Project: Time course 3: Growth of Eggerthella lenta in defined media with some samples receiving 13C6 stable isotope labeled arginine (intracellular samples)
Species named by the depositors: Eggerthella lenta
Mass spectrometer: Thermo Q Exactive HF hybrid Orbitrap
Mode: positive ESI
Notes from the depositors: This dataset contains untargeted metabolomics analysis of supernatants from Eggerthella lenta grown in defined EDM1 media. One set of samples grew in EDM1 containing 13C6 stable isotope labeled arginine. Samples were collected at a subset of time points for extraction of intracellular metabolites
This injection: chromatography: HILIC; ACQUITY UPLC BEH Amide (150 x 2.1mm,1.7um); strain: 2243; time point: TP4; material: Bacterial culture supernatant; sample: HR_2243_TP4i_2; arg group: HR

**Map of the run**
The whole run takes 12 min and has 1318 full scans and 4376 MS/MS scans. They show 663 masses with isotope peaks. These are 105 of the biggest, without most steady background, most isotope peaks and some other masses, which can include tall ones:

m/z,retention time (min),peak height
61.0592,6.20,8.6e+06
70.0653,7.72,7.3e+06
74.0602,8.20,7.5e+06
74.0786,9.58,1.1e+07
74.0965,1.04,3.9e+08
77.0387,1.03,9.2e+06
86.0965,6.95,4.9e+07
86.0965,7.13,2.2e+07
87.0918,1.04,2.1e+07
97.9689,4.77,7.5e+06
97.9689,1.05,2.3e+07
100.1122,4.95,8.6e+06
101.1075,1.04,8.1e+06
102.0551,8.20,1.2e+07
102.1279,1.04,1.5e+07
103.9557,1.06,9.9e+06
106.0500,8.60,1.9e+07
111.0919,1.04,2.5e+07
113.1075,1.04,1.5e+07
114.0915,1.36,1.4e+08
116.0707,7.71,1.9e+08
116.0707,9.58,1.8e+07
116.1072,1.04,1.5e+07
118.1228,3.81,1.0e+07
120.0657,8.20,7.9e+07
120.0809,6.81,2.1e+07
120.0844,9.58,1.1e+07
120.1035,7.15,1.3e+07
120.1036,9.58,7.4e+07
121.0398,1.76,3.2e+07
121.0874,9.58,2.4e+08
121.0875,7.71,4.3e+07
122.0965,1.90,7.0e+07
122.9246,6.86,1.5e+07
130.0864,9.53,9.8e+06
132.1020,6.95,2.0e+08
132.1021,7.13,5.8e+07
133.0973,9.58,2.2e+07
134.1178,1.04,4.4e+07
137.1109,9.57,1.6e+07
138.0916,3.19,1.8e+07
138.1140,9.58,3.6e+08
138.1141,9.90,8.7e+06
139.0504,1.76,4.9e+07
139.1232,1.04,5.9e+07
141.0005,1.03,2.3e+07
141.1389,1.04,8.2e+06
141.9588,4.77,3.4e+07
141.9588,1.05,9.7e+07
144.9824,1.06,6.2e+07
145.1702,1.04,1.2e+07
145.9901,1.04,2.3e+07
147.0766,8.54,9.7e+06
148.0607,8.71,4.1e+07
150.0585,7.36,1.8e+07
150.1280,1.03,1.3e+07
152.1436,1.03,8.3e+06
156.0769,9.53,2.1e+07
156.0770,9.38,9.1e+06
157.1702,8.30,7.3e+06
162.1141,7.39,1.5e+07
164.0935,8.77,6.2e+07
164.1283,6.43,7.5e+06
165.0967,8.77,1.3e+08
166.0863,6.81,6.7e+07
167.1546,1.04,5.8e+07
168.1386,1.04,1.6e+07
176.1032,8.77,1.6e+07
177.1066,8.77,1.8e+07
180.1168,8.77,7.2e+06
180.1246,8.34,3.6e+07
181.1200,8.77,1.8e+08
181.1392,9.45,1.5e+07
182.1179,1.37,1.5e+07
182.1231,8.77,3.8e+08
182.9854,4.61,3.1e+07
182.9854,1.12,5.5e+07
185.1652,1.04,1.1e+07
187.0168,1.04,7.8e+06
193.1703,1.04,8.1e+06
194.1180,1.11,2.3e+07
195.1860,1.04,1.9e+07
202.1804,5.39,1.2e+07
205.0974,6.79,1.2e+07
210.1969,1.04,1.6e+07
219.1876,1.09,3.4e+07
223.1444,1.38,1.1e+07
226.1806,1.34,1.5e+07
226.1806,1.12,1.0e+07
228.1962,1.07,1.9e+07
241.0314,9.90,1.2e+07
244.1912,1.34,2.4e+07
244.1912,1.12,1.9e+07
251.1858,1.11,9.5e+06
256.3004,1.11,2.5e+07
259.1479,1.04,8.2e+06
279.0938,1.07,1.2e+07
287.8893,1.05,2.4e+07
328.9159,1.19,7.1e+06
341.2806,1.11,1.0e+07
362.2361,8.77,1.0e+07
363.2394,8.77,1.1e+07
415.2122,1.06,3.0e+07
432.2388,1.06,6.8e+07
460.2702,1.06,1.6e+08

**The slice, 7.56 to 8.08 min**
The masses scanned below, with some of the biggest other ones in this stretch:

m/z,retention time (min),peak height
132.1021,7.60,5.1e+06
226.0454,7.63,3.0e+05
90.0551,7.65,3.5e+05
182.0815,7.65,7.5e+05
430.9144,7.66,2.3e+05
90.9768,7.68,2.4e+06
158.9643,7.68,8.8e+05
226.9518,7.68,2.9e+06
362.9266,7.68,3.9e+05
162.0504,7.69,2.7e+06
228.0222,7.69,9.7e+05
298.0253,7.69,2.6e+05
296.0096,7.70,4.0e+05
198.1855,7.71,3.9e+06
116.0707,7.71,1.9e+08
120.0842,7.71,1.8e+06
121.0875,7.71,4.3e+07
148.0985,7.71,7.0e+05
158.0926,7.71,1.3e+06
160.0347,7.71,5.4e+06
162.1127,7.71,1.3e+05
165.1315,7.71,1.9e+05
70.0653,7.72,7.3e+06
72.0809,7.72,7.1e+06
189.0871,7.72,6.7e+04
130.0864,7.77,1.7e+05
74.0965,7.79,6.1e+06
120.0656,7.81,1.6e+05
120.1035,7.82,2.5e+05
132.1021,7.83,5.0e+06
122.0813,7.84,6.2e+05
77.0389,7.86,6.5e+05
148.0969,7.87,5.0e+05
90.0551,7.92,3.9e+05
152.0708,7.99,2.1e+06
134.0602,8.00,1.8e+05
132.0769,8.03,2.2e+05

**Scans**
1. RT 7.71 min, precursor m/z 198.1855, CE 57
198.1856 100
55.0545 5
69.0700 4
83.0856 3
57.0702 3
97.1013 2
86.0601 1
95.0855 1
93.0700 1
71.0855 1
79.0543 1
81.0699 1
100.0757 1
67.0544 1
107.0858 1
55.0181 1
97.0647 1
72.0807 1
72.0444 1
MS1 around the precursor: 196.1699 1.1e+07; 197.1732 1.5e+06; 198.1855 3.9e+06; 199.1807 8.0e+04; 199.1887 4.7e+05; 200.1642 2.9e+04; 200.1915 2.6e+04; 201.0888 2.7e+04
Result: [M+H]+, C12H23NO, O=C1CCCCCCCCCCCN1, Azacyclotridecan-2-one [level 2] Could also be N-Octyl-2-pyrrolidone (CCCCCCCCN1CCCC1=O).
Peak formulas, by exact mass:
m/z 198.1856 C12H24NO+ (precursor)
m/z 107.0858 C8H11+
m/z 100.0757 C5H10NO+
m/z 97.1013 C7H13+
m/z 97.0647 C6H9O+
m/z 95.0855 C7H11+
m/z 93.0700 C7H9+
m/z 86.0601 C4H8NO+
m/z 83.0856 C6H11+
m/z 81.0699 C6H9+
m/z 79.0543 C6H7+
m/z 72.0807 C4H10N+
m/z 71.0855 C5H11+
m/z 69.0700 C5H9+
m/z 67.0544 C5H7+
m/z 57.0702 C4H9+
m/z 55.0545 C4H7+

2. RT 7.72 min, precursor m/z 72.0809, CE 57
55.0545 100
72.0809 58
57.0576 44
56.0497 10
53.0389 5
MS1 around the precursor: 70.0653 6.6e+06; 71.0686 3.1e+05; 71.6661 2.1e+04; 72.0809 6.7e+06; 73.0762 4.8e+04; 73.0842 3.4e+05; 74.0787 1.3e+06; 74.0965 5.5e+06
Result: Likely formula C4H9N ([M+H]+, ion C4H10N+). (p = 0.91).
Peak formulas, by exact mass:
m/z 72.0809 C4H10N+ (precursor)
m/z 56.0497 C3H6N+
m/z 55.0545 C4H7+
Candidates, with the chance of each:
Pyrrolidine, C1CCNC1 as [M+H]+: 0.42
1-amino-2-methylpropan-2-ol, CC(C)(O)CN as [M+H-H2O]+: 0.05
something else: 0.53

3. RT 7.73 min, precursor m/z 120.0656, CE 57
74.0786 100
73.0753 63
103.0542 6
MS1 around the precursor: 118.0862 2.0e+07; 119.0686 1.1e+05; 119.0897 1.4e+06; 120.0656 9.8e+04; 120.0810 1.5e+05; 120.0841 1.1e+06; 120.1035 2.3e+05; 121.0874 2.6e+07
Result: Ion formula C4H10NO3+; adduct and structure open. A better scan would help confirm this. Some main peaks are unassigned, so the spectrum may be mixed. The spectrum may be mixed.

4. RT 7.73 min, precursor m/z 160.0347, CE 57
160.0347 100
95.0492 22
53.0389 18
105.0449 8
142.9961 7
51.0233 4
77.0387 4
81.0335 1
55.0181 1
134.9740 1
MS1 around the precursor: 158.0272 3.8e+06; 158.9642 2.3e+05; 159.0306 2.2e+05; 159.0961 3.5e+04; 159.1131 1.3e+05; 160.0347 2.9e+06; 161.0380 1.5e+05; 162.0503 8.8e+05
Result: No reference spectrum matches. No formula scored well. By mass alone: 81.0335 C5H5O+.

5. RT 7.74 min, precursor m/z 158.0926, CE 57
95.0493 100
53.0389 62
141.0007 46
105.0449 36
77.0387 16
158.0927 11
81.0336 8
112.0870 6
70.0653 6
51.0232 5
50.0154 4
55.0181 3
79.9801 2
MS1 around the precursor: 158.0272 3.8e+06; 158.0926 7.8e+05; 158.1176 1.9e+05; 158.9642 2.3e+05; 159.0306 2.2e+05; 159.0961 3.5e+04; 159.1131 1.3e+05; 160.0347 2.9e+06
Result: Likely formula C6H11N3O2 ([M+H]+, ion C6H12N3O2+). The spectrum may be mixed.

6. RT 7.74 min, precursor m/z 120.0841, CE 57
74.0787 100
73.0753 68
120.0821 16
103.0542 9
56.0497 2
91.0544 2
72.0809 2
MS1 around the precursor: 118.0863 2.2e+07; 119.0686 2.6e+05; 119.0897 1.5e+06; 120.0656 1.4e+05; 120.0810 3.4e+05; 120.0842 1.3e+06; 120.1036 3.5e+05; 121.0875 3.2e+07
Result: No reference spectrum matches. No formula scored well. Neutral losses: CH2O2 to 74.0787.

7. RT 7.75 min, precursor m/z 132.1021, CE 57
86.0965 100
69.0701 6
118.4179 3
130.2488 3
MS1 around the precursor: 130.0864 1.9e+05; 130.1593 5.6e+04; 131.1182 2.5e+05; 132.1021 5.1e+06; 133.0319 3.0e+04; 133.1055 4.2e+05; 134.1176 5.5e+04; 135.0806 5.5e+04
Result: Tentatively Isoleucine, CCC(C)C(N)C(=O)O or a related isomer (C6H13NO2, [M+H]+). (p = 0.53).
Peak formulas, by exact mass:
m/z 86.0965 C5H12N+
m/z 69.0701 C5H9+

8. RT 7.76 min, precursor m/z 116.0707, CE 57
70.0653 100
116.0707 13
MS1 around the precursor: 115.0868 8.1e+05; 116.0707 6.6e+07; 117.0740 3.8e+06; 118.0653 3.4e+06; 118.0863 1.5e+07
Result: Likely Proline, O=C(O)C1CCCN1 (C5H9NO2, [M+H]+). (p = 0.86). Likely class: Carboxylic acids and derivatives. A better scan would help confirm this.
Peak formulas, by exact mass:
m/z 116.0707 C5H10NO2+ (precursor)
m/z 70.0653 C4H8N+ pyrrolinium (proline/pyrrolidine immonium)
Candidates for C5H9NO2 [M+H]+, with the chance of each:
Proline, O=C(O)C1CCCN1: 0.86
something else: 0.14

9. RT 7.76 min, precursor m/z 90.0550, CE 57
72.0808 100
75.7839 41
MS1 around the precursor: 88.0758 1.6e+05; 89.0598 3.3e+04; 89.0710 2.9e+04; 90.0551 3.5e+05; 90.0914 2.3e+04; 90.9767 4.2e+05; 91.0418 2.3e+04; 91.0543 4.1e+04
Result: Ion formula C3H8NO2+; adduct and structure open. A better scan would help confirm this. Some main peaks are unassigned, so the spectrum may be mixed.

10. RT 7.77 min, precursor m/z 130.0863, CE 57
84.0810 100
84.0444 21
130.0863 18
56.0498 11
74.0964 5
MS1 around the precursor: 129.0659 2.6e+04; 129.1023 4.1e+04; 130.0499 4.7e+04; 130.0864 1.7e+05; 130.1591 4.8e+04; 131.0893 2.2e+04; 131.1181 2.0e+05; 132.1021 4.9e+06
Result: [M+H]+ of C6H11NO2; best candidate, uncertain: Pipecolic acid, O=C(O)C1CCCCN1. (p = 0.69). Likely class: Carboxylic acids and derivatives.
Peak formulas, by exact mass:
m/z 130.0863 C6H12NO2+ (precursor)
m/z 84.0810 C5H10N+
m/z 84.0444 C4H6NO+
m/z 74.0964 C4H12N+
m/z 56.0498 C3H6N+
Candidates for C6H11NO2 [M+H]+, with the chance of each:
Pipecolic acid, O=C(O)C1CCCCN1: 0.69
something else: 0.31

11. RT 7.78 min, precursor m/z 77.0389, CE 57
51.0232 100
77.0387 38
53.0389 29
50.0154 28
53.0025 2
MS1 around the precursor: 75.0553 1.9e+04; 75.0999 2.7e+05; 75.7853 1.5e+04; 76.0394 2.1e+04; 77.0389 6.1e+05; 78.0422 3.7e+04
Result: Best ion formula, uncertain: C6H5+. Possibly formed in the source. (p = 0.67).
Peak formulas, by exact mass:
m/z 77.0387 C6H5+ (precursor)
m/z 51.0232 C4H3+
m/z 50.0154 C4H2+•

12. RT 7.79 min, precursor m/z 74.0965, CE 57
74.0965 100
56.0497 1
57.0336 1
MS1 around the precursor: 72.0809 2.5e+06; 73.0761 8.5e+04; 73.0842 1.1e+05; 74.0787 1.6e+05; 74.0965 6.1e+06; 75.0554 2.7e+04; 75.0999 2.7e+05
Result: Ion formula C4H12N+; adduct and structure open.

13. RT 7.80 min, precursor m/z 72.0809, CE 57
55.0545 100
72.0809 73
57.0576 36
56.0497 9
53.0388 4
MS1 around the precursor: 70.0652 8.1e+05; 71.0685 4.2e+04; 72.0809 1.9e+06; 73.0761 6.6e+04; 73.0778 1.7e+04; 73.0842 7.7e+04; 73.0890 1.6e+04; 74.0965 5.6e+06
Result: Likely formula C4H9N ([M+H]+, ion C4H10N+). (p = 0.92).
Peak formulas, by exact mass:
m/z 72.0809 C4H10N+ (precursor)
m/z 56.0497 C3H6N+
m/z 55.0545 C4H7+
Candidates, with the chance of each:
Pyrrolidine, C1CCNC1 as [M+H]+: 0.42
1-amino-2-methylpropan-2-ol, CC(C)(O)CN as [M+H-H2O]+: 0.05
something else: 0.53

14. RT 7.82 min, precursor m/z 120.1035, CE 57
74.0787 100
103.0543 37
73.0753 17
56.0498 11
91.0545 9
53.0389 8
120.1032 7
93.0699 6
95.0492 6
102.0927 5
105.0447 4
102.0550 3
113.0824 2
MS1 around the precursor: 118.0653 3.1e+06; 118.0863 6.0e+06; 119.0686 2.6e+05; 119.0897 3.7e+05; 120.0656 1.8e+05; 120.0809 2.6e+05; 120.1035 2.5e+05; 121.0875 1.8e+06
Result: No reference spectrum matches. No formula scored well. The spectrum may be mixed.

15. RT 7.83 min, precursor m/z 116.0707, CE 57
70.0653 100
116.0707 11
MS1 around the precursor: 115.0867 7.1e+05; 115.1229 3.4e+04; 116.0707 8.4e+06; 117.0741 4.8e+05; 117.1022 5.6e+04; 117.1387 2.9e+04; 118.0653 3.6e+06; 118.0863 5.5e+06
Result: Ion formula C5H10NO2+; adduct and structure open. A better scan would help confirm this. (p = 0.98).
Peak formulas, by exact mass:
m/z 116.0707 C5H10NO2+ (precursor)
m/z 70.0653 C4H8N+
Candidates for C5H9NO2 [M+H]+, with the chance of each:
Proline, O=C(O)C1CCCN1: 0.32
2-amino-3-methylbut-3-enoic acid, C=C(C)C(N)C(=O)O: 0.03
something else: 0.65

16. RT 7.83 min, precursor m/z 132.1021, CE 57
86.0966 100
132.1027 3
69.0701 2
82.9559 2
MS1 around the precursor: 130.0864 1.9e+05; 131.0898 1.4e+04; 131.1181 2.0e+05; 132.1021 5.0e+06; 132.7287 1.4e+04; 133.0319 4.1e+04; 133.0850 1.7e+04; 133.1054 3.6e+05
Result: Likely formula C6H13NO2 ([M+H]+, ion C6H14NO2+). (p = 0.86).
Peak formulas, by exact mass:
m/z 132.1027 C6H14NO2+ (precursor)
m/z 86.0966 C5H12N+
Candidates for C6H13NO2 [M+H]+, with the chance of each:
Leucine, CC(C)CC(N)C(=O)O: 0.34
Norleucine, CCCCC(N)C(=O)O: 0.15
something else: 0.51

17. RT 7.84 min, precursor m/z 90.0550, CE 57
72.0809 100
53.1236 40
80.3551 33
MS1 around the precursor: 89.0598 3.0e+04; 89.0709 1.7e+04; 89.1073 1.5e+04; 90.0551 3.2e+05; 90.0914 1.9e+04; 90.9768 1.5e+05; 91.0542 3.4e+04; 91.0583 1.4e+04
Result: Ion formula C3H8NO2+; adduct and structure open. A better scan would help confirm this. Some main peaks are unassigned, so the spectrum may be mixed.

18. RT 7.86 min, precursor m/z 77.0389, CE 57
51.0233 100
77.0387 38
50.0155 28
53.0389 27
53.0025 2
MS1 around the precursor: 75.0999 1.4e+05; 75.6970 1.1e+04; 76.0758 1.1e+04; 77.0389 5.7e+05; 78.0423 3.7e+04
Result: Ion formula C6H5+; adduct and structure open. Possibly formed in the source. (p = 0.91).
Peak formulas, by exact mass:
m/z 77.0387 C6H5+ (precursor)
m/z 51.0233 C4H3+
m/z 50.0155 C4H2+•

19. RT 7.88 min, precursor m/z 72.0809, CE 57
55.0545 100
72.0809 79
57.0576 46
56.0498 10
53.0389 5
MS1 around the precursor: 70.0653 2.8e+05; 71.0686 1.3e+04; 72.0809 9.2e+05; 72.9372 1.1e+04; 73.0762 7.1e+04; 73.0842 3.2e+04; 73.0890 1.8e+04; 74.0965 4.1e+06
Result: Likely formula C4H9N ([M+H]+, ion C4H10N+). (p = 0.91).
Peak formulas, by exact mass:
m/z 72.0809 C4H10N+ (precursor)
m/z 56.0498 C3H6N+
m/z 55.0545 C4H7+
Candidates, with the chance of each:
Pyrrolidine, C1CCNC1 as [M+H]+: 0.42
1-amino-2-methylpropan-2-ol, CC(C)(O)CN as [M+H-H2O]+: 0.05
something else: 0.53

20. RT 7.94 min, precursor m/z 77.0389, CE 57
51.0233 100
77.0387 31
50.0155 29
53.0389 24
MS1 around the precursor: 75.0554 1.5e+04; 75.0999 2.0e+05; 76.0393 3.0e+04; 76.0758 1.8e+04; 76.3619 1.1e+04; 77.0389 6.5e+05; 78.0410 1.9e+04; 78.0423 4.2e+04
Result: Ion formula C6H5+; adduct and structure open. Possibly formed in the source. (p = 0.91).
Peak formulas, by exact mass:
m/z 77.0387 C6H5+ (precursor)
m/z 51.0233 C4H3+
m/z 50.0155 C4H2+•

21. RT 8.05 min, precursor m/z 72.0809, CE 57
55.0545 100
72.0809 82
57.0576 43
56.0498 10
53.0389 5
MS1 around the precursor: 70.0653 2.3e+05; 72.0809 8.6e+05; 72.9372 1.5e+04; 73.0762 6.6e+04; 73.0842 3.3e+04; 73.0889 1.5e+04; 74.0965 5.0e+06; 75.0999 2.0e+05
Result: Likely formula C4H9N ([M+H]+, ion C4H10N+). (p = 0.91).
Peak formulas, by exact mass:
m/z 72.0809 C4H10N+ (precursor)
m/z 56.0498 C3H6N+
m/z 55.0545 C4H7+
Candidates, with the chance of each:
Pyrrolidine, C1CCNC1 as [M+H]+: 0.42
1-amino-2-methylpropan-2-ol, CC(C)(O)CN as [M+H-H2O]+: 0.05
something else: 0.53

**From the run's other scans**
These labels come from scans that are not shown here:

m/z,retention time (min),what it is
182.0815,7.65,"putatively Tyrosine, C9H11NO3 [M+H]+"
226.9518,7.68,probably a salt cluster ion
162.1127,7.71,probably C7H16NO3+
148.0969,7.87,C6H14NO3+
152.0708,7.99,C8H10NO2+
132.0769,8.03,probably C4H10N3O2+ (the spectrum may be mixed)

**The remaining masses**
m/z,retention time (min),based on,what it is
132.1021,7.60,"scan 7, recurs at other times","tentatively Isoleucine or an isomer, C6H13NO2 [M+H]+ (perhaps background, or a peak's tail)"
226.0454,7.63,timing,probably [M+2Na-H]+ of the molecule that gives 182.0815 (putatively Tyrosine)
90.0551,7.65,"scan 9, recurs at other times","probably C3H8NO2+ (the spectrum may be mixed) (perhaps background, or a peak's tail)"
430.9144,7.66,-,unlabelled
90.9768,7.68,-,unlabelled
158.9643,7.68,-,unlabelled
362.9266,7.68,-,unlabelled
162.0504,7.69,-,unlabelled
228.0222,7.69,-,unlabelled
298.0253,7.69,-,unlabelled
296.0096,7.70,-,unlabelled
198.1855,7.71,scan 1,"putatively Azacyclotridecan-2-one or an isomer, C12H23NO [M+H]+, usually a lab contaminant"
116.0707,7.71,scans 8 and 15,"likely Proline, C5H9NO2 [M+H]+"
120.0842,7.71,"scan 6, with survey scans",probably an isotope peak of 118.0863
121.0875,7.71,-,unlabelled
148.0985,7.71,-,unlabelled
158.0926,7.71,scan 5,probably C6H11N3O2 [M+H]+ (the spectrum may be mixed)
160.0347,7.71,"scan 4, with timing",probably [M+2Na-H]+ of the molecule that gives 116.0707 (likely Proline)
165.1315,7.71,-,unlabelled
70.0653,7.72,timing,probably an in-source fragment of the molecule that gives 116.0707 (likely Proline)
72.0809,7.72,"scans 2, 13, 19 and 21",probably C4H9N [M+H]+
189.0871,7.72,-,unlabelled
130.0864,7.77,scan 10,"tentatively Pipecolic acid, C6H11NO2 [M+H]+"
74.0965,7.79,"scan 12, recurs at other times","probably C4H12N+ (perhaps background, or a peak's tail)"
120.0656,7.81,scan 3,probably C4H10NO3+ (the spectrum may be mixed)
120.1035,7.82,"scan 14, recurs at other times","unlabelled (perhaps background, or a peak's tail)"
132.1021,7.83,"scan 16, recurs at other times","probably C6H13NO2 [M+H]+ (perhaps background, or a peak's tail)"
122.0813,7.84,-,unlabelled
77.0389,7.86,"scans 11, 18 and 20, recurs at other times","tentatively C6H5+ (perhaps background, or a peak's tail)"
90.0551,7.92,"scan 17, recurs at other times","probably C3H8NO2+ (the spectrum may be mixed) (perhaps background, or a peak's tail)"
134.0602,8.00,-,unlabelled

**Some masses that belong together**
- At 7.65 min, 2 masses probably come from one molecule, putatively Tyrosine (C9H11NO3): 182.0815 [M+H]+ and 226.0454 [M+2Na-H]+.
- At 7.71 min, 3 masses probably come from one molecule, likely Proline (C5H9NO2): 116.0707 [M+H]+, 160.0347 [M+2Na-H]+ and 70.0653 fragment.